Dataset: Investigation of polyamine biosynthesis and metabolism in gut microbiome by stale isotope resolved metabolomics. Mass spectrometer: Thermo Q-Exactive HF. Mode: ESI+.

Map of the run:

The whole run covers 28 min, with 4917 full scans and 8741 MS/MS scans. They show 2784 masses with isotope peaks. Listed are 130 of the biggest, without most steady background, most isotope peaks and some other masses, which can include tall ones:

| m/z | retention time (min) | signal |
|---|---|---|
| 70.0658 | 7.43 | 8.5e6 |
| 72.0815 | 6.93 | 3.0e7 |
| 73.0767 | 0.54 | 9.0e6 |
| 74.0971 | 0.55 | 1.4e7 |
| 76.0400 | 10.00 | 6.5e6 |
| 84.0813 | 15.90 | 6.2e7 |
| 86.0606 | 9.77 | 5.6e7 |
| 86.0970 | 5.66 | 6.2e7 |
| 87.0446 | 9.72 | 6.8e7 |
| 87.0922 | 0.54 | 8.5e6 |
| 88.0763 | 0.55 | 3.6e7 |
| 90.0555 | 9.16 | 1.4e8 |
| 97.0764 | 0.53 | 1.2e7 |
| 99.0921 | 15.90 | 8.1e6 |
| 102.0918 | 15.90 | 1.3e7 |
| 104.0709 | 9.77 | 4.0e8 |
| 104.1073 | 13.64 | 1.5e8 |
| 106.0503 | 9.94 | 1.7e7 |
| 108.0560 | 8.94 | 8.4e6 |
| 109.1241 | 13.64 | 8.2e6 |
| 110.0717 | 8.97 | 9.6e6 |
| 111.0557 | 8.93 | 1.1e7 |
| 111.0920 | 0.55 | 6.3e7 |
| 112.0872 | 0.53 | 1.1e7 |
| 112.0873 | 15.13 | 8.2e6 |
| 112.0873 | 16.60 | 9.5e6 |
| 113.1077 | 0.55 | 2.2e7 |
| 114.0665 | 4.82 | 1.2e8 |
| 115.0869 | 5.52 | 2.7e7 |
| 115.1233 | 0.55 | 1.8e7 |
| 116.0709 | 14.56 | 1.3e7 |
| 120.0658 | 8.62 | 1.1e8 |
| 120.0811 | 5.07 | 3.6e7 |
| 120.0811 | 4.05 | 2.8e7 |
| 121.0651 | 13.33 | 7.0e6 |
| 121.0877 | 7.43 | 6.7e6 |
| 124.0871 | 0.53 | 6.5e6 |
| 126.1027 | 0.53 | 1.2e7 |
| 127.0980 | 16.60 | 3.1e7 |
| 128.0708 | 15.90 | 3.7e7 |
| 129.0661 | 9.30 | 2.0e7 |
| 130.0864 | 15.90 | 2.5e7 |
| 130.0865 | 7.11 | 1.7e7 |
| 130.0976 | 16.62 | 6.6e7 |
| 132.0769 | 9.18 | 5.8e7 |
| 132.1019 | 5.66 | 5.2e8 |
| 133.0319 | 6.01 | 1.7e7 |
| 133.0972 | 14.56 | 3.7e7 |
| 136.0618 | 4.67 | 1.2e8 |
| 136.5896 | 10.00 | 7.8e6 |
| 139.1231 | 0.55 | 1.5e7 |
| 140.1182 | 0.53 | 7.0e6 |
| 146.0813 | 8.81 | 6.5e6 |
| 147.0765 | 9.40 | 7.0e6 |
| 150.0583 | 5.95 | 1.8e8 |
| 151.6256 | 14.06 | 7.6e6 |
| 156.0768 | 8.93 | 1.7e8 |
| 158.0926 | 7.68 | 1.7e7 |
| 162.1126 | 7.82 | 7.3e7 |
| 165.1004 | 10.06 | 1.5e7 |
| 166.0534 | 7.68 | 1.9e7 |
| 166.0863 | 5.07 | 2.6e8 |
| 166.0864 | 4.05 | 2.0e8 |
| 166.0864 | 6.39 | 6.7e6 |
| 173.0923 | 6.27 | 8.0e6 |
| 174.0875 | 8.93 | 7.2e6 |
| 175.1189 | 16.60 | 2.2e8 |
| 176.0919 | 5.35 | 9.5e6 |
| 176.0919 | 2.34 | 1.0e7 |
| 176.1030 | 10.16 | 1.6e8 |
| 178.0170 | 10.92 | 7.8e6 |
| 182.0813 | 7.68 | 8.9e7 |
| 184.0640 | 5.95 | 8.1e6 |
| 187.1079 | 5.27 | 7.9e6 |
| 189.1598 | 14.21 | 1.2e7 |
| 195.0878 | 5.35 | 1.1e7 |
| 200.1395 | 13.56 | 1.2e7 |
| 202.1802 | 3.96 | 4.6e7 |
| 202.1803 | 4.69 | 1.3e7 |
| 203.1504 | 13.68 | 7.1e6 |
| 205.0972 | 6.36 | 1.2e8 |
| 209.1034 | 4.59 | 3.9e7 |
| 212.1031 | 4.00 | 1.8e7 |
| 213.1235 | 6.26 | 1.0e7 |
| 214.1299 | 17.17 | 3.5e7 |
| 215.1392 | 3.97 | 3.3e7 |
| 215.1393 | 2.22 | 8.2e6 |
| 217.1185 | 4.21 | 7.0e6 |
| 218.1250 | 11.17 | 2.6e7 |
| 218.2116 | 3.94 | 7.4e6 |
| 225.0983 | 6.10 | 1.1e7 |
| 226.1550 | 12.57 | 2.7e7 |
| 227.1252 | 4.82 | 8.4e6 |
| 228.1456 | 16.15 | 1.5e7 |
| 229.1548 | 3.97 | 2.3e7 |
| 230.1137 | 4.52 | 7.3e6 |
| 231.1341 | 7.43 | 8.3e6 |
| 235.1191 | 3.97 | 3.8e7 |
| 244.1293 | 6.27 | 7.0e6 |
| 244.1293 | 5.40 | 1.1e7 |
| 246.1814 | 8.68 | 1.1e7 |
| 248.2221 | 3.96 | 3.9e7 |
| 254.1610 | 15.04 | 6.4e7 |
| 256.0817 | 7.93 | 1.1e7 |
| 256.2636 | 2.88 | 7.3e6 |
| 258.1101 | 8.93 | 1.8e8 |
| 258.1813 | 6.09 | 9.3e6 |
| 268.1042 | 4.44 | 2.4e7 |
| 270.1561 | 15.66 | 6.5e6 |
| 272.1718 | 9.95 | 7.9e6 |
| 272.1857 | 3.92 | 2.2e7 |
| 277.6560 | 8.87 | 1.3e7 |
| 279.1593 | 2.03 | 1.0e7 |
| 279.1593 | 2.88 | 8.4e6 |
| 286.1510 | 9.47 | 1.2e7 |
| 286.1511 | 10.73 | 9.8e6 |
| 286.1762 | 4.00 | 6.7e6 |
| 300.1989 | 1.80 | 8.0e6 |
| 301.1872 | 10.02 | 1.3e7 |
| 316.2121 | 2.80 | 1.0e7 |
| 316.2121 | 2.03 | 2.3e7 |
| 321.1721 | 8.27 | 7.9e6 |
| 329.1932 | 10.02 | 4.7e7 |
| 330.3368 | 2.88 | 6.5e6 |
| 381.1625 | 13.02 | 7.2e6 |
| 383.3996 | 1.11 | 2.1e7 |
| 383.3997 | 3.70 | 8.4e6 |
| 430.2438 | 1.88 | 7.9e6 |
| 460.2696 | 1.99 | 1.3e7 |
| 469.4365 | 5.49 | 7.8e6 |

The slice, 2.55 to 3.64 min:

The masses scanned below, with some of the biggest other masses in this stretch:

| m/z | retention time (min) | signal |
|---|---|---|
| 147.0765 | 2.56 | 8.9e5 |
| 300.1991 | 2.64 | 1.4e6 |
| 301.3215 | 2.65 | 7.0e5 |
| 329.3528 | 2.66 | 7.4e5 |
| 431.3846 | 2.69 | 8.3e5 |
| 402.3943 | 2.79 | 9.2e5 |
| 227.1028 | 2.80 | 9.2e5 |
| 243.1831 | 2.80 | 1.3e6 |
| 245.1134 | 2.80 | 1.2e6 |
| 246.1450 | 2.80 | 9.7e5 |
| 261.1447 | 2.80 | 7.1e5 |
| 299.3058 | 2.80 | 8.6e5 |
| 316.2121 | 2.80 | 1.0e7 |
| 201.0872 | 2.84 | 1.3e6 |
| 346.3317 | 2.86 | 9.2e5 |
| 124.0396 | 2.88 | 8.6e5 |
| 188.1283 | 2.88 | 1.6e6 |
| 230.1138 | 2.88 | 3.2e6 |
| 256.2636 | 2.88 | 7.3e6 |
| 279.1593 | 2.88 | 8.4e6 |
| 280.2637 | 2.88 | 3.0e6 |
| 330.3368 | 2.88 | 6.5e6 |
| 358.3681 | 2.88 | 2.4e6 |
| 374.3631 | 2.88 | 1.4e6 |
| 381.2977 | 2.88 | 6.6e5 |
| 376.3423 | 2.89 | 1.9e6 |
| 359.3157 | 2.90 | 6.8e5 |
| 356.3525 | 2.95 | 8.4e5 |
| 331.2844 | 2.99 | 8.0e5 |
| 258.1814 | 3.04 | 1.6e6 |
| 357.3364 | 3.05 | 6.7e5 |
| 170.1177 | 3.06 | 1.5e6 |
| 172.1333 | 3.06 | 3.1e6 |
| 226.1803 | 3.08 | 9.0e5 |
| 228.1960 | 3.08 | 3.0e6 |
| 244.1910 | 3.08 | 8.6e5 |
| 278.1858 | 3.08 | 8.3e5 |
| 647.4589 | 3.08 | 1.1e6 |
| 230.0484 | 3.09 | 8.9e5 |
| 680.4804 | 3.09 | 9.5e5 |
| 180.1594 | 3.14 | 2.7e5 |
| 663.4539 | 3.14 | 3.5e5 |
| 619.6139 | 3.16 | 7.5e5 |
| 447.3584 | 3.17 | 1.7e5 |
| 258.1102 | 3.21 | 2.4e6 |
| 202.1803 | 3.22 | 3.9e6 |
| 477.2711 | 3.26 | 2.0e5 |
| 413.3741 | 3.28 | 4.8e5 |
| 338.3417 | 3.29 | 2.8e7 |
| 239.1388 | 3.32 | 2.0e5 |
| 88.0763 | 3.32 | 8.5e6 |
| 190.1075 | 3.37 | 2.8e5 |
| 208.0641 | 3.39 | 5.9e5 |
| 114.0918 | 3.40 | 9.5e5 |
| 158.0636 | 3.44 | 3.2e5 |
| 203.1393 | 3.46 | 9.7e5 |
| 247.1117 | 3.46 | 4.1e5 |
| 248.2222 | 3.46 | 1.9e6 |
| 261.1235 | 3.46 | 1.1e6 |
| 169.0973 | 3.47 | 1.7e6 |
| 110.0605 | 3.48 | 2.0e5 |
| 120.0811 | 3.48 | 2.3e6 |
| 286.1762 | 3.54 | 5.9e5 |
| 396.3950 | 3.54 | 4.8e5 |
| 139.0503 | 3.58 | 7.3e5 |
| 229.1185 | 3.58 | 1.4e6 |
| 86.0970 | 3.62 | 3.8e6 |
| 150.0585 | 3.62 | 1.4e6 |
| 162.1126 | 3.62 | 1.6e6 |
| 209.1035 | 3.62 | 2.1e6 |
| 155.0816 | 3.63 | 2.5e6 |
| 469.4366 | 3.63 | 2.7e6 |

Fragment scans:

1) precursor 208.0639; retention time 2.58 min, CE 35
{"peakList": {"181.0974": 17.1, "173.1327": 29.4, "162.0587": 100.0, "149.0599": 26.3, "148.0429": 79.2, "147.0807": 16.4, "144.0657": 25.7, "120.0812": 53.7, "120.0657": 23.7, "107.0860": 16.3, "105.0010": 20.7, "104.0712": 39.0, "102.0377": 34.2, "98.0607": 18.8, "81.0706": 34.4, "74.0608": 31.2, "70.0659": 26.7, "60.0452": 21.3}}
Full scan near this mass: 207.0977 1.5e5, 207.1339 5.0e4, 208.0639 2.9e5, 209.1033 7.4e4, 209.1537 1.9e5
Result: Likely formula C7H13NO4S ([M+H]+, ion C7H14NO4S+). Estimated probability 0.95. Class: Carboxylic acids and derivatives.
Peak assignments:
  162.0587 = C6H12NO2S+ loss of CH2O2
  148.0429 = C5H10NO2S+ loss of C2H4O2
  144.0657 = C6H10NO3+ loss of CH4OS
  120.0657 = C4H10NO3+ loss of C3H4OS
  105.0010 = C3H5O2S+ loss of C4H9NO2
  104.0712 = C4H10NO2+ loss of C3H4O2S
  102.0377 = C4H8NS+ loss of C3H6O4
  98.0607 = C5H8NO+ loss of C2H6O3S
  81.0706 = C6H9+ loss of CH5NO4S
  74.0608 = C3H8NO+ loss of C4H6O3S
  70.0659 = C4H8N+ loss of C3H6O4S
  60.0452 = C2H6NO+ loss of C5H8O3S
Possible structures for C7H13NO4S [M+H]+ (probability):
  CC(CC(=O)O)NC(CS)C(=O)O (in silico) 0.15
  2-[[(1R)-1-carboxy-2-sulfanylethyl]amino]butanoic acid, CCC(NC(CS)C(=O)O)C(=O)O 0.04
  none of these 0.81

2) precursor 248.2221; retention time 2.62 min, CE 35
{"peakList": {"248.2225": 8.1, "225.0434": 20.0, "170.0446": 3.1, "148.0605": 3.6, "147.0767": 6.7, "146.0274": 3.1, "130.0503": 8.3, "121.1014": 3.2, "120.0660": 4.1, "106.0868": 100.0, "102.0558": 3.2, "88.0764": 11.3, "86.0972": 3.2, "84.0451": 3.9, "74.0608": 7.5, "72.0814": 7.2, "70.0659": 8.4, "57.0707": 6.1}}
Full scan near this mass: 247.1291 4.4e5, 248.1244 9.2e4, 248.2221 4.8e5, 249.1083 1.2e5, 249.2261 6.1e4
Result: The ion is C13H30NO3+. Estimated probability 1.00.
Peak assignments:
  248.2225 = precursor
  120.0660 = C4H10NO3+ loss of C9H20
  106.0868 = C4H12NO2+ loss of C9H18O
  88.0764 = C4H10NO+ loss of C9H20O2
  74.0608 = C3H8NO+ loss of C10H22O2
  72.0814 = C4H10N+ loss of C9H20O3
  70.0659 = C4H8N+
  57.0707 = C4H9+ loss of C9H21NO3

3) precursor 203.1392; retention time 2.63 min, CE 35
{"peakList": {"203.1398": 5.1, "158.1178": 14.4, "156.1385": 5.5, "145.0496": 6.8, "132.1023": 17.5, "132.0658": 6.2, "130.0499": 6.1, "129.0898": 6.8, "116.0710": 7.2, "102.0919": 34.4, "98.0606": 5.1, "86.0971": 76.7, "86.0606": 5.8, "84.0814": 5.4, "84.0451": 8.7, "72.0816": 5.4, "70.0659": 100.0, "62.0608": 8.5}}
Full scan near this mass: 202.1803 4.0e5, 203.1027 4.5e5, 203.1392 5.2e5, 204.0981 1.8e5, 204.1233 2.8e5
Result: Likely formula C9H18N2O3 ([M+H]+, ion C9H19N2O3+). Estimated probability 0.85. The spectrum may be mixed.
Peak assignments:
  203.1398 = precursor
  158.1178 = C8H16NO2+ loss of CH3NO
  132.1023 = C6H14NO2+ loss of C3H5NO
  132.0658 = C5H10NO3+ loss of C4H9N
  130.0499 = C5H8NO3+ loss of C4H11N
  116.0710 = C5H10NO2+ loss of C4H9NO
  102.0919 = C5H12NO+ loss of C4H7NO2
  98.0606 = C5H8NO+ loss of C4H11NO2
  86.0971 = C5H12N+ loss of C4H7NO3
  86.0606 = C4H8NO+ loss of C5H11NO2
  84.0814 = C5H10N+ loss of C4H9NO3
  84.0451 = C4H6NO+ loss of C5H13NO2
  72.0816 = C4H10N+ loss of C5H9NO3
  70.0659 = C4H8N+ loss of C5H11NO3
  62.0608 = C2H8NO+ loss of C7H11NO2
Possible structures for C9H18N2O3 [M+H]+ (probability):
  Ala-Leu, CC(C)CC(NC(=O)C(C)N)C(=O)O 0.14
  none of these 0.86

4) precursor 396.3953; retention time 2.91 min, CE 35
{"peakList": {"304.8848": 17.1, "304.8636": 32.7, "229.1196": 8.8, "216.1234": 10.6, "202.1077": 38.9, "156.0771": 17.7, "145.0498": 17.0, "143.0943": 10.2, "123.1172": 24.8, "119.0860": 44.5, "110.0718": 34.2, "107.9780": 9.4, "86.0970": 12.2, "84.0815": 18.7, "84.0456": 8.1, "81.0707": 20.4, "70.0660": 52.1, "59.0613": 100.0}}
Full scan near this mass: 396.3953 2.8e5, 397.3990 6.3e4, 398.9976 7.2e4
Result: The ion is C24H50N3O+. Another ion of the same compound would help confirm this. Estimated probability 0.90.
Peak assignments:
  123.1172 = C9H15+
  119.0860 = C9H11+
  110.0718 = C5H8N3+
  86.0970 = C5H12N+
  84.0815 = C5H10N+
  84.0456 = C4H6NO+
  81.0707 = C6H9+
  70.0660 = C4H8N+
  59.0613 = C2H7N2+

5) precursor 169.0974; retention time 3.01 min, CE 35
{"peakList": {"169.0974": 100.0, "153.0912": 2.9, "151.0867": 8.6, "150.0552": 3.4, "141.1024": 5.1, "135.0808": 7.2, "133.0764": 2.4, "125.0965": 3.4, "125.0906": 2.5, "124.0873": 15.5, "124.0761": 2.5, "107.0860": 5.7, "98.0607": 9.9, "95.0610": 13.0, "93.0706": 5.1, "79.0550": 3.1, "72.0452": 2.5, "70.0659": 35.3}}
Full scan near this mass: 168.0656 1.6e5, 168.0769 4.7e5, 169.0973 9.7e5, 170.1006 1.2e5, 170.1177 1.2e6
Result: [M+H]+ of C8H12N2O2; best candidate, uncertain: Cyclo(-Ala-Pro), CC1N=C(O)C2CCCN2C1=O. Estimated probability 0.62.
Peak assignments:
  169.0974 = precursor
  151.0867 = C8H11N2O+ loss of H2O
  141.1024 = C7H13N2O+ loss of CO
  133.0764 = C8H9N2+ loss of 2 H2O
  124.0761 = C7H10NO+ loss of CH3NO
  98.0607 = C5H8NO+ loss of C3H5NO
  95.0610 = C5H7N2+ loss of C3H6O2
  93.0706 = C7H9+ loss of CH4N2O2
  79.0550 = C6H7+ loss of C2H6N2O2
  72.0452 = C3H6NO+ loss of C5H7NO
  70.0659 = C4H8N+ loss of C4H5NO2
Possible structures for C8H12N2O2 [M+H]+ (probability):
  Cyclo(-Ala-Pro), CC1N=C(O)C2CCCN2C1=O 0.62
  N-prop-2-enoylpyrrolidine-2-carboxamide, C=CC(=O)NC(=O)C1CCCN1 0.04
  none of these 0.34

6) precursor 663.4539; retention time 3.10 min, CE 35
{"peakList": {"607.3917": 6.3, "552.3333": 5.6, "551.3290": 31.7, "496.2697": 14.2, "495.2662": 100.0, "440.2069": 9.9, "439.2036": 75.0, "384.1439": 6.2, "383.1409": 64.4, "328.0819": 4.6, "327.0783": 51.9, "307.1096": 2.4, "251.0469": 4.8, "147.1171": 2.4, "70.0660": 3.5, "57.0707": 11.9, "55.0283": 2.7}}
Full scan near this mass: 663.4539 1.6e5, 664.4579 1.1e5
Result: [M+H]+ of C42H63O4P; probably Tris(2,4-di-tert-butylphenyl)phosphate, CC(C)(C)c1ccc(OP(=O)(Oc2ccc(C(C)(C)C)cc2C(C)(C)C)Oc2ccc(C(C)(C)C)cc2C(C)(C)C)c(C(C)(C)C)c1 or a near isomer. Estimated probability 0.78.
Peak assignments:
  607.3917 = C38H56O4P+ loss of C4H8
  551.3290 = C34H48O4P+ loss of C8H16
  495.2662 = C30H40O4P+ loss of C12H24
  439.2036 = C26H32O4P+
  383.1409 = C22H24O4P+
  327.0783 = C18H16O4P+
  251.0469 = C12H12O4P+
  57.0707 = C4H9+
Possible structures for C42H63O4P [M+H]+ (probability):
  Tris(2,4-di-tert-butylphenyl)phosphate, CC(C)(C)c1ccc(OP(=O)(Oc2ccc(C(C)(C)C)cc2C(C)(C)C)Oc2ccc(C(C)(C)C)cc2C(C)(C)C)c(C(C)(C)C)c1 0.38
  tris(3,5-ditert-butylphenyl) phosphate, CC(C)(C)c1cc(OP(=O)(Oc2cc(C(C)(C)C)cc(C(C)(C)C)c2)Oc2cc(C(C)(C)C)cc(C(C)(C)C)c2)cc(C(C)(C)C)c1 0.05
  tris[2-(2,4,4-trimethylpentan-2-yl)phenyl] phosphate, CC(C)(C)CC(C)(C)c1ccccc1OP(=O)(Oc1ccccc1C(C)(C)CC(C)(C)C)Oc1ccccc1C(C)(C)CC(C)(C)C 0.05
  none of these 0.52

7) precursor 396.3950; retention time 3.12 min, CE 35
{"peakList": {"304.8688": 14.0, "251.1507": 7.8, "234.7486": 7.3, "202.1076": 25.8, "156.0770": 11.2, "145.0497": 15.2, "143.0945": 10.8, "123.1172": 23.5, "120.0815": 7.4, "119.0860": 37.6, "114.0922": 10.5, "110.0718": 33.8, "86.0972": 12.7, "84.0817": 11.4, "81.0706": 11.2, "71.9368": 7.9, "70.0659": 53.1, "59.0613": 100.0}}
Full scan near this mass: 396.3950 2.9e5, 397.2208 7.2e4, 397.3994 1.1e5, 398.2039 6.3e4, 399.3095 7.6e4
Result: The ion is C24H50N3O+. Another ion of the same compound would help confirm this. Estimated probability 0.95.
Peak assignments:
  123.1172 = C9H15+
  120.0815 = C8H10N+
  119.0860 = C9H11+
  114.0922 = C6H12NO+
  110.0718 = C5H8N3+
  86.0972 = C5H12N+
  84.0817 = C5H10N+
  81.0706 = C6H9+
  70.0659 = C4H8N+
  59.0613 = C2H7N2+

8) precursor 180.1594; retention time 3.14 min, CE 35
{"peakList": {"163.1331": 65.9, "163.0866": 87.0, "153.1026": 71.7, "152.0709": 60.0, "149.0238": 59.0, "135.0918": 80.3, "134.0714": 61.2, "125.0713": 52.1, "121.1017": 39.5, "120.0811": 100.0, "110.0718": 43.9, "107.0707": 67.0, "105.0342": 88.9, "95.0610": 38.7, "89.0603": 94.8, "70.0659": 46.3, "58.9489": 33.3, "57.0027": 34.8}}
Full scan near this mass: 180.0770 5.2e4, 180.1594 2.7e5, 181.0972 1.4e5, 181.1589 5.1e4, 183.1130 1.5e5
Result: Ion formula probably C8H22NO3+. This scan alone may not settle the call. Some main peaks are unassigned, so the spectrum may be mixed.

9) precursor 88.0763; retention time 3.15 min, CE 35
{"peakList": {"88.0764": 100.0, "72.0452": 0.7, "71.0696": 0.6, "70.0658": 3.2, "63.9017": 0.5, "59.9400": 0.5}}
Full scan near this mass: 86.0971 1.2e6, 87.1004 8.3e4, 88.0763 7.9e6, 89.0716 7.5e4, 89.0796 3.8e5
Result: Mass differences fit H2O to 70.0658. Low-mass fragments fit 72.0452 C3H6NO+, 70.0658 C4H8N+. No formula scored well. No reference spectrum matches.

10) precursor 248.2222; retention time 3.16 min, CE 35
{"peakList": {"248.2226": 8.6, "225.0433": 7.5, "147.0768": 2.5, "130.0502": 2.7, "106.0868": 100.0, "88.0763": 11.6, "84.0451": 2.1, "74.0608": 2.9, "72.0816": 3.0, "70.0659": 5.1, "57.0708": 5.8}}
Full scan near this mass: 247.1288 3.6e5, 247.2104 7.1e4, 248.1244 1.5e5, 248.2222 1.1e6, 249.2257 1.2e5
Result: Likely formula C13H29NO3 ([M+H]+, ion C13H30NO3+). Estimated probability 0.80. Class: Organonitrogen compounds.
Peak assignments:
  248.2226 = precursor
  106.0868 = C4H12NO2+ loss of C9H18O
  88.0763 = C4H10NO+ loss of C9H20O2
  70.0659 = C4H8N+
  57.0708 = C4H9+ loss of C9H21NO3

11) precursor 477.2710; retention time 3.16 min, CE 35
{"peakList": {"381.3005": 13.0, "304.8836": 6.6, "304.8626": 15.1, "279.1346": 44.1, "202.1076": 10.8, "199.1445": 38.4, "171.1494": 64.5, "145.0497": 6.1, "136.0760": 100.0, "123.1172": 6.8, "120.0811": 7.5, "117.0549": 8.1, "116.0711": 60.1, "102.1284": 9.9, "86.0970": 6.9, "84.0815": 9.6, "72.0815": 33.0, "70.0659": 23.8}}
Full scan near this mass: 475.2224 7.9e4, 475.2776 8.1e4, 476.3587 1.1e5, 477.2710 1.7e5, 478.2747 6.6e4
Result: Likely formula C24H36N4O6 ([M+H]+, ion C24H37N4O6+). Estimated probability 0.95.
Peak assignments:
  279.1346 = C14H19N2O4+ loss of C10H18N2O2
  202.1076 = C9H16NO4+
  199.1445 = C10H19N2O2+
  171.1494 = C9H19N2O+
  145.0497 = C6H9O4+
  136.0760 = C8H10NO+
  123.1172 = C9H15+
  120.0811 = C8H10N+
  117.0549 = C5H9O3+
  116.0711 = C5H10NO2+
  102.1284 = C6H16N+
  86.0970 = C5H12N+
  84.0815 = C5H10N+
  72.0815 = C4H10N+
  70.0659 = C4H8N+
Possible structures for C24H36N4O6 [M+H]+ (probability):
  CC(C)C(N)C(=O)NC(C(=O)NC(Cc1ccc(O)cc1)C(=O)N1CCCC1C(=O)O)C(C)C (in silico) 0.19
  none of these 0.81

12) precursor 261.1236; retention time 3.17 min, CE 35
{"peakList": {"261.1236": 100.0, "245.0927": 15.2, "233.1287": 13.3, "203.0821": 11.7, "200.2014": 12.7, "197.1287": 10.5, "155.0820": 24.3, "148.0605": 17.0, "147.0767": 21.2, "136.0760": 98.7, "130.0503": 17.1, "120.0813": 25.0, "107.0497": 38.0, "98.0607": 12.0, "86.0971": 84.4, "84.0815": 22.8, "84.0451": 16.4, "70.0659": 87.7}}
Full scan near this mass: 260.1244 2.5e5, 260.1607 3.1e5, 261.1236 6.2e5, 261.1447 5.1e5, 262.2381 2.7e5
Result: [M+H]+ of C14H16N2O3; probably cyclo(tyrosyl-prolyl), O=C1NC(Cc2ccc(O)cc2)C(=O)N2CCCC12 or a near isomer. Estimated probability 0.80. The spectrum may be mixed.
Peak assignments:
  261.1236 = precursor
  245.0927 = C13H13N2O3+ loss of CH4
  233.1287 = C13H17N2O2+ loss of CO
  203.0821 = C11H11N2O2+ loss of C3H6O
  155.0820 = C7H11N2O2+ loss of C7H6O
  147.0767 = C5H11N2O3+ loss of C9H6
  136.0760 = C8H10NO+ loss of C6H7NO2
  130.0503 = C5H8NO3+ loss of C9H9N
  120.0813 = C8H10N+ loss of C6H7NO3
  107.0497 = C7H7O+ loss of C7H10N2O2
  98.0607 = C5H8NO+ loss of C9H9NO2
  86.0971 = C5H12N+ loss of C9H5NO3
  84.0815 = C5H10N+ loss of C9H7NO3
  84.0451 = C4H6NO+ loss of C10H11NO2
  70.0659 = C4H8N+ loss of C10H9NO3

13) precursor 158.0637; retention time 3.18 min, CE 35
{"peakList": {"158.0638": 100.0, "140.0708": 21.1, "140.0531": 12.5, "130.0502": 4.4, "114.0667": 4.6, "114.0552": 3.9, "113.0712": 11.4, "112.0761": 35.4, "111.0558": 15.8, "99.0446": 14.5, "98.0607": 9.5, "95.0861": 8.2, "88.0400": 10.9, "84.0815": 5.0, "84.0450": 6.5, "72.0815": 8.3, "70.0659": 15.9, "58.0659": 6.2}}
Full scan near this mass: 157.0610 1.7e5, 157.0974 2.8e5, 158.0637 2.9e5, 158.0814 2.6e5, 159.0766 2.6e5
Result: Likely formula C7H11NOS ([M+H]+, ion C7H12NOS+). Estimated probability 0.76. The spectrum may be mixed.
Peak assignments:
  158.0638 = precursor
  140.0531 = C7H10NS+ loss of H2O
  112.0761 = C6H10NO+ loss of CH2S
  98.0607 = C5H8NO+ loss of C2H4S
  95.0861 = C7H11+ loss of HNOS
  84.0815 = C5H10N+ loss of C2H2OS
  84.0450 = C4H6NO+ loss of C3H6S
  72.0815 = C4H10N+ loss of C3H2OS
  70.0659 = C4H8N+ loss of C3H4OS
  58.0659 = C3H8N+ loss of C4H4OS

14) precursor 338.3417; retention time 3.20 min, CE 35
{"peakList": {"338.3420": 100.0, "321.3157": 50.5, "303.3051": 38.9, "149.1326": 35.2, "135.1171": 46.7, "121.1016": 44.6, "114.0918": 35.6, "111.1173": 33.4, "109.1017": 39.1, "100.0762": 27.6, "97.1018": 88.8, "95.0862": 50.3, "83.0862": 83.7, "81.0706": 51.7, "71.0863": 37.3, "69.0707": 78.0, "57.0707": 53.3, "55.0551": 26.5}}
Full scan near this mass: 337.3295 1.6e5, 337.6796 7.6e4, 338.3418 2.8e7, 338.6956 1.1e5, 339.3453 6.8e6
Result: The ion is C22H44NO+. Estimated probability 1.00.
Peak assignments:
  338.3420 = precursor
  321.3157 = C22H41O+ loss of NH3
  303.3051 = C22H39+ loss of H2O + NH3
  149.1326 = C11H17+
  135.1171 = C10H15+
  121.1016 = C9H13+
  114.0918 = C6H12NO+
  111.1173 = C8H15+
  109.1017 = C8H13+
  100.0762 = C5H10NO+
  97.1018 = C7H13+
  95.0862 = C7H11+
  83.0862 = C6H11+
  81.0706 = C6H9+
  71.0863 = C5H11+
  69.0707 = C5H9+
  57.0707 = C4H9+
  55.0551 = C4H7+

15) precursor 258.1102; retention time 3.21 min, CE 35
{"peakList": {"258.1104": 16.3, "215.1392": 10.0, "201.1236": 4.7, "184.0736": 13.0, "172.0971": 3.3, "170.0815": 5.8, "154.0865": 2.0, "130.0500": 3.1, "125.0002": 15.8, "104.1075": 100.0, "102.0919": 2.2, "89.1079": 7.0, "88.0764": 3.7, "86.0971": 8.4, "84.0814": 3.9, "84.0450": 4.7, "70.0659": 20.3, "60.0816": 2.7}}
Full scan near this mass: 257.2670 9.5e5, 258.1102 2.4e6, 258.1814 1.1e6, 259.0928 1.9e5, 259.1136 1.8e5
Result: The ion is C8H21NO6P+. Estimated probability 1.00. Class: Glycerophospholipids.
Peak assignments:
  258.1104 = precursor
  184.0736 = C5H15NO4P+ loss of C3H6O2
  170.0815 = C8H12NO3+
  125.0002 = C2H6O4P+ loss of C6H15NO2
  104.1075 = C5H14NO+ loss of C3H7O5P
  86.0971 = C5H12N+ loss of C3H9O6P
  84.0450 = C4H6NO+
  70.0659 = C4H8N+

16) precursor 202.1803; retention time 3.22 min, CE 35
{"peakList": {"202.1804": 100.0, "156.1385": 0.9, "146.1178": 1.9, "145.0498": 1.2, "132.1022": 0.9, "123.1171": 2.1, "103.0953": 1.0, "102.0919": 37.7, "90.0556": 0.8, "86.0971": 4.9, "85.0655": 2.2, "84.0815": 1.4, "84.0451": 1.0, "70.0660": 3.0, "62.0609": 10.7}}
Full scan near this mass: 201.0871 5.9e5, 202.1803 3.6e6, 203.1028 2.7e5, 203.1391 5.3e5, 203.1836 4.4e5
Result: Putatively 4-Hydroxy-1-(2-hydroxyethyl)-2,2,6,6-tetramethylpiperidine (C11H23NO2, [M+H]+): CC1(C)CC(O)CC(C)(C)N1CCO.
Peak assignments:
  202.1804 = precursor
  146.1178 = C7H16NO2+ loss of C4H8
  123.1171 = C9H15+
  102.0919 = C5H12NO+ loss of C6H12O
  85.0655 = C5H9O+ loss of C6H15NO
  84.0815 = C5H10N+ tetrahydropyridinium (piperidine type)
  62.0609 = C2H8NO+ loss of C9H16O

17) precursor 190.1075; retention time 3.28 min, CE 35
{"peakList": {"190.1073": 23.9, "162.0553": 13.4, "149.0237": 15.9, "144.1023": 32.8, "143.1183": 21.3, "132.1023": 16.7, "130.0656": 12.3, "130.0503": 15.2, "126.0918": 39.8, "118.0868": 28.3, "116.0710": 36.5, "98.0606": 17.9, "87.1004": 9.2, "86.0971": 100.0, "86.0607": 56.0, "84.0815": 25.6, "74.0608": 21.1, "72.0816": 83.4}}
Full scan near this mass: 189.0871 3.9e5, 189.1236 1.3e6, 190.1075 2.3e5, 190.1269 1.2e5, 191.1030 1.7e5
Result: The ion is C8H16NO4+. Estimated probability 1.00.
Peak assignments:
  190.1073 = precursor
  144.1023 = C7H14NO2+ loss of CH2O2
  132.1023 = C6H14NO2+ loss of C2H2O2
  130.0503 = C5H8NO3+ loss of C3H8O
  126.0918 = C7H12NO+ loss of CH2O2 + H2O
  118.0868 = C5H12NO2+ loss of C3H4O2
  116.0710 = C5H10NO2+ loss of C3H6O2
  98.0606 = C5H8NO+ loss of C3H8O3
  86.0971 = C5H12N+ loss of C3H4O4
  86.0607 = C4H8NO+ loss of C4H8O3
  84.0815 = C5H10N+ loss of C3H6O4
  74.0608 = C3H8NO+ loss of C5H8O3
  72.0816 = C4H10N+ loss of C4H6O4

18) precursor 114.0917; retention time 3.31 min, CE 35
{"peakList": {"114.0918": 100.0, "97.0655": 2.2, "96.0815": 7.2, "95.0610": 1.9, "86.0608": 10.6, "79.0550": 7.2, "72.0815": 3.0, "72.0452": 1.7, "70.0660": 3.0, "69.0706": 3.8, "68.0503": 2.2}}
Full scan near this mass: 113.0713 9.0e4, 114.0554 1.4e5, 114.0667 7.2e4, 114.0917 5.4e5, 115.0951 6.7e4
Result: The ion is C6H12NO+. Estimated probability 1.00.
Peak assignments:
  114.0918 = precursor
  97.0655 = C6H9O+ loss of NH3
  96.0815 = C6H10N+ loss of H2O
  86.0608 = C4H8NO+ loss of C2H4
  79.0550 = C6H7+ loss of H2O + NH3
  72.0815 = C4H10N+ loss of C2H2O
  72.0452 = C3H6NO+ loss of C3H6
  70.0660 = C4H8N+ loss of C2H4O
  69.0706 = C5H9+ loss of CH3NO
  68.0503 = C4H6N+ loss of C2H6O

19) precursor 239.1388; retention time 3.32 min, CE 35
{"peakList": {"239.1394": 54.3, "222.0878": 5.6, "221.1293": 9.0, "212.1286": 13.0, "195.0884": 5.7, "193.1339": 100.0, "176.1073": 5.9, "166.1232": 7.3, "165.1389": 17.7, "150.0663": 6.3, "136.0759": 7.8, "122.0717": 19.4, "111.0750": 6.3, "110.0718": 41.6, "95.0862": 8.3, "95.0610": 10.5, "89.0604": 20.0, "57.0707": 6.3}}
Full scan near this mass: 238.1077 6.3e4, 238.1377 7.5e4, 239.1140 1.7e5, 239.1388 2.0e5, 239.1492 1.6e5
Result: The ion is C12H19N2O3+. Estimated probability 0.98.
Peak assignments:
  239.1394 = precursor
  221.1293 = C12H17N2O2+ loss of H2O
  212.1286 = C11H18NO3+ loss of HCN
  193.1339 = C11H17N2O+ loss of CH2O2
  176.1073 = C11H14NO+ loss of CH5NO2
  166.1232 = C10H16NO+ loss of C2H3NO2
  165.1389 = C10H17N2+ loss of C2H2O3
  136.0759 = C8H10NO+ loss of C4H9NO2
  95.0862 = C7H11+ loss of C5H8N2O3
  95.0610 = C5H7N2+ loss of C7H12O3
  57.0707 = C4H9+ loss of C8H10N2O3

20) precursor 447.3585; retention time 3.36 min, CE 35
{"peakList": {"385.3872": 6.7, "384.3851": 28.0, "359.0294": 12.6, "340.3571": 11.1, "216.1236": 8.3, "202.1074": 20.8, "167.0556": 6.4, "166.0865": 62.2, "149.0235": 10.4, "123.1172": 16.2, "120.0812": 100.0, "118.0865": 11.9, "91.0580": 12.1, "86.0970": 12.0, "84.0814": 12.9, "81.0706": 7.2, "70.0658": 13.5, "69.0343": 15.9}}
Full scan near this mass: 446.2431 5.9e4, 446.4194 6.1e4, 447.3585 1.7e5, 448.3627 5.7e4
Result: Likely the lipid FA 18:1 amide of phenylalanine (C27H43NO3, [M+NH4]+). Estimated probability 0.81.
Peak assignments:
  166.0865 = C9H12NO2+
  149.0235 = C8H5O3+
  123.1172 = C9H15+
  120.0812 = C8H10N+
  118.0865 = C5H12NO2+
  86.0970 = C5H12N+
  84.0814 = C5H10N+
  81.0706 = C6H9+
  70.0658 = C4H8N+
  69.0343 = C4H5O+

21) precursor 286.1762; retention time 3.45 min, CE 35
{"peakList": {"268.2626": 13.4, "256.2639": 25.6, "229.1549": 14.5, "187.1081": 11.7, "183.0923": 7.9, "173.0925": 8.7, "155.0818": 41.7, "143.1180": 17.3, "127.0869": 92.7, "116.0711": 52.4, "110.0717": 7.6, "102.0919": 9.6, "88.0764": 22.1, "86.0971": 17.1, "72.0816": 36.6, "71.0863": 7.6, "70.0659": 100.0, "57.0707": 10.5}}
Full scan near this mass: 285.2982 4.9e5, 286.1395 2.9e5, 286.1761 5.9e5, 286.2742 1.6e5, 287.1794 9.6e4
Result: Likely formula C13H23N3O4 ([M+H]+, ion C13H24N3O4+). Estimated probability 0.97.
Peak assignments:
  229.1549 = C11H21N2O3+ loss of C2H3NO
  187.1081 = C8H15N2O3+ loss of C5H9NO
  183.0923 = C12H11N2+
  173.0925 = C7H13N2O3+ loss of C6H11NO
  155.0818 = C7H11N2O2+ loss of C6H13NO2
  143.1180 = C7H15N2O+ loss of C6H9NO3
  127.0869 = C6H11N2O+ loss of C7H13NO3
  116.0711 = C5H10NO2+ loss of C8H14N2O2
  110.0717 = C5H8N3+ loss of C8H16O4
  102.0919 = C5H12NO+ loss of C8H12N2O3
  88.0764 = C4H10NO+ loss of C9H14N2O3
  86.0971 = C5H12N+
  72.0816 = C4H10N+
  71.0863 = C5H11+
  70.0659 = C4H8N+
  57.0707 = C4H9+

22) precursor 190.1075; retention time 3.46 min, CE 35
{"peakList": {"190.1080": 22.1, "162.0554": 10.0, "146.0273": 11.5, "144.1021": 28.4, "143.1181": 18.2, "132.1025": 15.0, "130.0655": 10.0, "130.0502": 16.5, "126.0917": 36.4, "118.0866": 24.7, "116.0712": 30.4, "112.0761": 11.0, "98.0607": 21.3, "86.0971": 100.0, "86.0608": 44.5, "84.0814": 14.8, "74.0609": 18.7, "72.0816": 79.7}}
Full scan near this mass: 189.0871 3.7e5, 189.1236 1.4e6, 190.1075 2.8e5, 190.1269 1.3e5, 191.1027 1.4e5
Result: The ion is C8H16NO4+. Estimated probability 1.00.
Peak assignments:
  190.1080 = precursor
  144.1021 = C7H14NO2+ loss of CH2O2
  132.1025 = C6H14NO2+ loss of C2H2O2
  130.0502 = C5H8NO3+ loss of C3H8O
  126.0917 = C7H12NO+ loss of CH2O2 + H2O
  118.0866 = C5H12NO2+ loss of C3H4O2
  116.0712 = C5H10NO2+ loss of C3H6O2
  112.0761 = C6H10NO+ loss of C2H6O3
  98.0607 = C5H8NO+ loss of C3H8O3
  86.0971 = C5H12N+ loss of C3H4O4
  86.0608 = C4H8NO+ loss of C4H8O3
  84.0814 = C5H10N+ loss of C3H6O4
  74.0609 = C3H8NO+ loss of C5H8O3
  72.0816 = C4H10N+ loss of C4H6O4

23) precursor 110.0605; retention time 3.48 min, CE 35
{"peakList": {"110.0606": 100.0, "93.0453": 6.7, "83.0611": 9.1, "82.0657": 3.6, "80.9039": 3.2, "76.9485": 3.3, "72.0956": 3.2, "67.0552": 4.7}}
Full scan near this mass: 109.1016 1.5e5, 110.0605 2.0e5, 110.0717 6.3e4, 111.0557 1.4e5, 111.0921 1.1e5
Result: Ion formula probably C6H8NO+. Possibly formed in the source.

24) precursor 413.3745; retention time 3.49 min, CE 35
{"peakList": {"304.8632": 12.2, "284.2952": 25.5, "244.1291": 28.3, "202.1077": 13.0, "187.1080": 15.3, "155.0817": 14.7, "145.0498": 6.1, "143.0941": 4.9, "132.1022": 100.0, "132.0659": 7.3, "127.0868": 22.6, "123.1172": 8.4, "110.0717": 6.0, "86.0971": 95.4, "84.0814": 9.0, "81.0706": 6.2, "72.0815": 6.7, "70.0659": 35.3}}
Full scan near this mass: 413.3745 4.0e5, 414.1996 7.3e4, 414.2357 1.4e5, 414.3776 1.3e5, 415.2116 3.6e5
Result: Ion formula probably C24H49N2O3+. Estimated probability 0.68.
Peak assignments:
  284.2952 = C18H38NO+ loss of C6H11NO2
  187.1080 = C8H15N2O3+
  155.0817 = C7H11N2O2+
  132.1022 = C6H14NO2+
  132.0659 = C5H10NO3+
  127.0868 = C6H11N2O+
  123.1172 = C9H15+
  86.0971 = C5H12N+
  84.0814 = C5H10N+
  81.0706 = C6H9+
  72.0815 = C4H10N+
  70.0659 = C4H8N+

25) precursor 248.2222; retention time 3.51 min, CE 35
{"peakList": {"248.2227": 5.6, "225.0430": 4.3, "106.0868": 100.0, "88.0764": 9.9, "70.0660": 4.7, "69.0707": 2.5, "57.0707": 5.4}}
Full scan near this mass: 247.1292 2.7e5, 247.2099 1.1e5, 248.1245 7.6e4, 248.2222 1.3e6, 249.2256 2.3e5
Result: Likely formula C13H29NO3 ([M+H]+, ion C13H30NO3+). Estimated probability 0.82.
Peak assignments:
  248.2227 = precursor
  106.0868 = C4H12NO2+ loss of C9H18O
  88.0764 = C4H10NO+ loss of C9H20O2
  70.0660 = C4H8N+
  57.0707 = C4H9+ loss of C9H21NO3

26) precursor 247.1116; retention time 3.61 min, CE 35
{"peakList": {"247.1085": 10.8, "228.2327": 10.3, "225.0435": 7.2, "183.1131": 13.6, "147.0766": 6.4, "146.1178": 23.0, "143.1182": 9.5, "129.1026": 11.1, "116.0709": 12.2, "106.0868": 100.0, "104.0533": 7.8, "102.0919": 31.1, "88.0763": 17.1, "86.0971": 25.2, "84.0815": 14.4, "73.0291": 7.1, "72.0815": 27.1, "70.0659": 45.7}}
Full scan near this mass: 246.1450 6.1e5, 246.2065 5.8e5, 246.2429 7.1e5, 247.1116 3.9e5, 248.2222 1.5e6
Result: Ion formula probably C10H19N2O3S+. The call may need more than this one scan. Estimated probability 0.69. The spectrum may be mixed.
Peak assignments:
  183.1131 = C9H15N2O2+ loss of CH4OS
  147.0766 = C5H11N2O3+ loss of C5H8S
  146.1178 = C7H16NO2+ loss of C3H3NOS
  143.1182 = C7H15N2O+ loss of C3H4O2S
  129.1026 = C6H13N2O+ loss of C4H6O2S
  116.0709 = C5H10NO2+ loss of C5H9NOS
  106.0868 = C4H12NO2+ loss of C6H7NOS
  104.0533 = C4H10NS+ loss of C6H9NO3
  102.0919 = C5H12NO+ loss of C5H7NO2S
  88.0763 = C4H10NO+ loss of C6H9NO2S
  86.0971 = C5H12N+ loss of C5H7NO3S
  84.0815 = C5H10N+ loss of C5H9NO3S
  73.0291 = C3H5O2+ loss of C7H14N2OS
  72.0815 = C4H10N+ loss of C6H9NO3S
  70.0659 = C4H8N+ loss of C6H11NO3S
Possible structures for C10H18N2O3S [M+H]+ (probability):
  Prolyl-Methionine, CSCCC(NC(=O)C1CCCN1)C(=O)O 0.36
  none of these 0.64

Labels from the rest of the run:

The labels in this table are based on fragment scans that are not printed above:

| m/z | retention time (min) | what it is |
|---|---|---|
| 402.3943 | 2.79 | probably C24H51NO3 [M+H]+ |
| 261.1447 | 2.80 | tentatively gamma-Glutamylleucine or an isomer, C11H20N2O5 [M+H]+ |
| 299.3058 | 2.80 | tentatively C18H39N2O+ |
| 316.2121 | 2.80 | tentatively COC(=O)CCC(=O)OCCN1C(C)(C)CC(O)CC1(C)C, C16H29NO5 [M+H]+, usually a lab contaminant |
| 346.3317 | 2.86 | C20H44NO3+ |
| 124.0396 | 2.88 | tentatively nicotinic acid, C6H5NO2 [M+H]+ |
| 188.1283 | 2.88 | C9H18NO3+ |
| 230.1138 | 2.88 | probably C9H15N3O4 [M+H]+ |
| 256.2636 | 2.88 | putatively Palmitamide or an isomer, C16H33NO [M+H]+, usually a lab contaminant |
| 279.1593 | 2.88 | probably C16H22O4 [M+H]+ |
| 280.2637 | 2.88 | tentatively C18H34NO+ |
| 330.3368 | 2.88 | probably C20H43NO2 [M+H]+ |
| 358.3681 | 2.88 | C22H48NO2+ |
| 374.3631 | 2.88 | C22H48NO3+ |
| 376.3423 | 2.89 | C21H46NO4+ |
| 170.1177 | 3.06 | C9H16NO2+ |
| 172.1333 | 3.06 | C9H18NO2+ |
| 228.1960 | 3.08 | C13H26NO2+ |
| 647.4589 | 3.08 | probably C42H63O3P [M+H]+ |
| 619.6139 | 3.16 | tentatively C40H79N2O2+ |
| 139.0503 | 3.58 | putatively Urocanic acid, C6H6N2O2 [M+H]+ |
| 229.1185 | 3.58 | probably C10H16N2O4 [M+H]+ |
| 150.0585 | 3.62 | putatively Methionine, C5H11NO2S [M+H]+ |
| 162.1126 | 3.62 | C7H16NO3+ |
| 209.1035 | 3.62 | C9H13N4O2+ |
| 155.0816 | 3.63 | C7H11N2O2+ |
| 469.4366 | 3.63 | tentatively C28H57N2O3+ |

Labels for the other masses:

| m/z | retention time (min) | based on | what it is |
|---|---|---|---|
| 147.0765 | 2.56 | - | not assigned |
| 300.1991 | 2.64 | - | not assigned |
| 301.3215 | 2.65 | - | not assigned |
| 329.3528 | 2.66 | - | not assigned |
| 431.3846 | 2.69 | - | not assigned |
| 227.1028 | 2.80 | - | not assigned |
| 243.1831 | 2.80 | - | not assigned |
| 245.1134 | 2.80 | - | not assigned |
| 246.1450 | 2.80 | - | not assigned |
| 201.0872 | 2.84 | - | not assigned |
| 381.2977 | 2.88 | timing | probably [M+Na]+ of the molecule that gives 376.3423 (C21H42O4) |
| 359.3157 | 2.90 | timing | probably [M+H]+ of the molecule that gives 376.3423 (C21H42O4) |
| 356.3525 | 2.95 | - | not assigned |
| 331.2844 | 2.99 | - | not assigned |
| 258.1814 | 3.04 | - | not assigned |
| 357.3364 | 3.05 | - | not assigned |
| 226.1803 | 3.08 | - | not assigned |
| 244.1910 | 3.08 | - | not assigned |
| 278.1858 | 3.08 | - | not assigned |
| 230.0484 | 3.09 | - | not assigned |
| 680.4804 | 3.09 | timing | probably [M+NH4]+ of the molecule that gives 663.4539 (likely Tris(2,4-di-tert-butylphenyl)phosphate or an isomer), usually a lab contaminant |
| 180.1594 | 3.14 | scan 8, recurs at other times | tentatively C8H22NO3+ (the spectrum may be mixed) (perhaps background, or a peak's tail) |
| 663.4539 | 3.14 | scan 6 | likely Tris(2,4-di-tert-butylphenyl)phosphate or an isomer, C42H63O4P [M+H]+, usually a lab contaminant |
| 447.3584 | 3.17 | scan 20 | likely FA 18:1 amide of phenylalanine, C27H43NO3 [M+NH4]+ |
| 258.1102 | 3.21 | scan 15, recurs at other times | C8H21NO6P+ (perhaps background, or a peak's tail) |
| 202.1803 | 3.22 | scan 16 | putatively 4-Hydroxy-1-(2-hydroxyethyl)-2,2,6,6-tetramethylpiperidine, C11H23NO2 [M+H]+, usually a lab contaminant |
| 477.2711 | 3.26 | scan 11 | probably C24H36N4O6 [M+H]+ |
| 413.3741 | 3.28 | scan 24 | tentatively C24H49N2O3+ |
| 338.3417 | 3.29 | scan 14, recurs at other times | C22H44NO+ (perhaps background, or a peak's tail) |
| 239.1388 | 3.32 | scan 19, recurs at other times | C12H19N2O3+ (perhaps background, or a peak's tail) |
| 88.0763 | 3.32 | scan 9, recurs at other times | not assigned (perhaps background, or a peak's tail) |
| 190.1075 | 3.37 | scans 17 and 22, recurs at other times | C8H16NO4+ (perhaps background, or a peak's tail) |
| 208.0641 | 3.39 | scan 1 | probably C7H13NO4S [M+H]+ |
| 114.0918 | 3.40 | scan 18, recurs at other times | C6H12NO+ (perhaps background, or a peak's tail) |
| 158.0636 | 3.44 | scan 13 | probably C7H11NOS [M+H]+ (the spectrum may be mixed) |
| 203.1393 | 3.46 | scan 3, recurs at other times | probably C9H18N2O3 [M+H]+ (the spectrum may be mixed) (perhaps background, or a peak's tail) |
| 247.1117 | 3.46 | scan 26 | tentatively C10H19N2O3S+ (the spectrum may be mixed) |
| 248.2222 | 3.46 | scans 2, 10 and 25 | probably C13H29NO3 [M+H]+ |
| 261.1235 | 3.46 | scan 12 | likely cyclo(tyrosyl-prolyl) or an isomer, C14H16N2O3 [M+H]+ (the spectrum may be mixed) |
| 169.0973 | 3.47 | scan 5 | tentatively Cyclo(-Ala-Pro), C8H12N2O2 [M+H]+ |
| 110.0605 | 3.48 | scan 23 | tentatively C6H8NO+ |
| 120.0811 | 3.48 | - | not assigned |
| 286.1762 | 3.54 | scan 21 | probably C13H23N3O4 [M+H]+ |
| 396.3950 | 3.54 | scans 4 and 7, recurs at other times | probably C24H50N3O+ (perhaps background, or a peak's tail) |
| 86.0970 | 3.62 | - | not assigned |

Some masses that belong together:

- At 2.89 min, 3 masses probably come from one molecule, C21H42O4: 376.3423 [M+NH4]+, 359.3157 [M+H]+ and 381.2977 [M+Na]+.
- At 3.14 min, 2 masses probably come from one molecule, likely Tris(2,4-di-tert-butylphenyl)phosphate or an isomer (C42H63O4P), usually a lab contaminant: 663.4539 [M+H]+ and 680.4804 [M+NH4]+.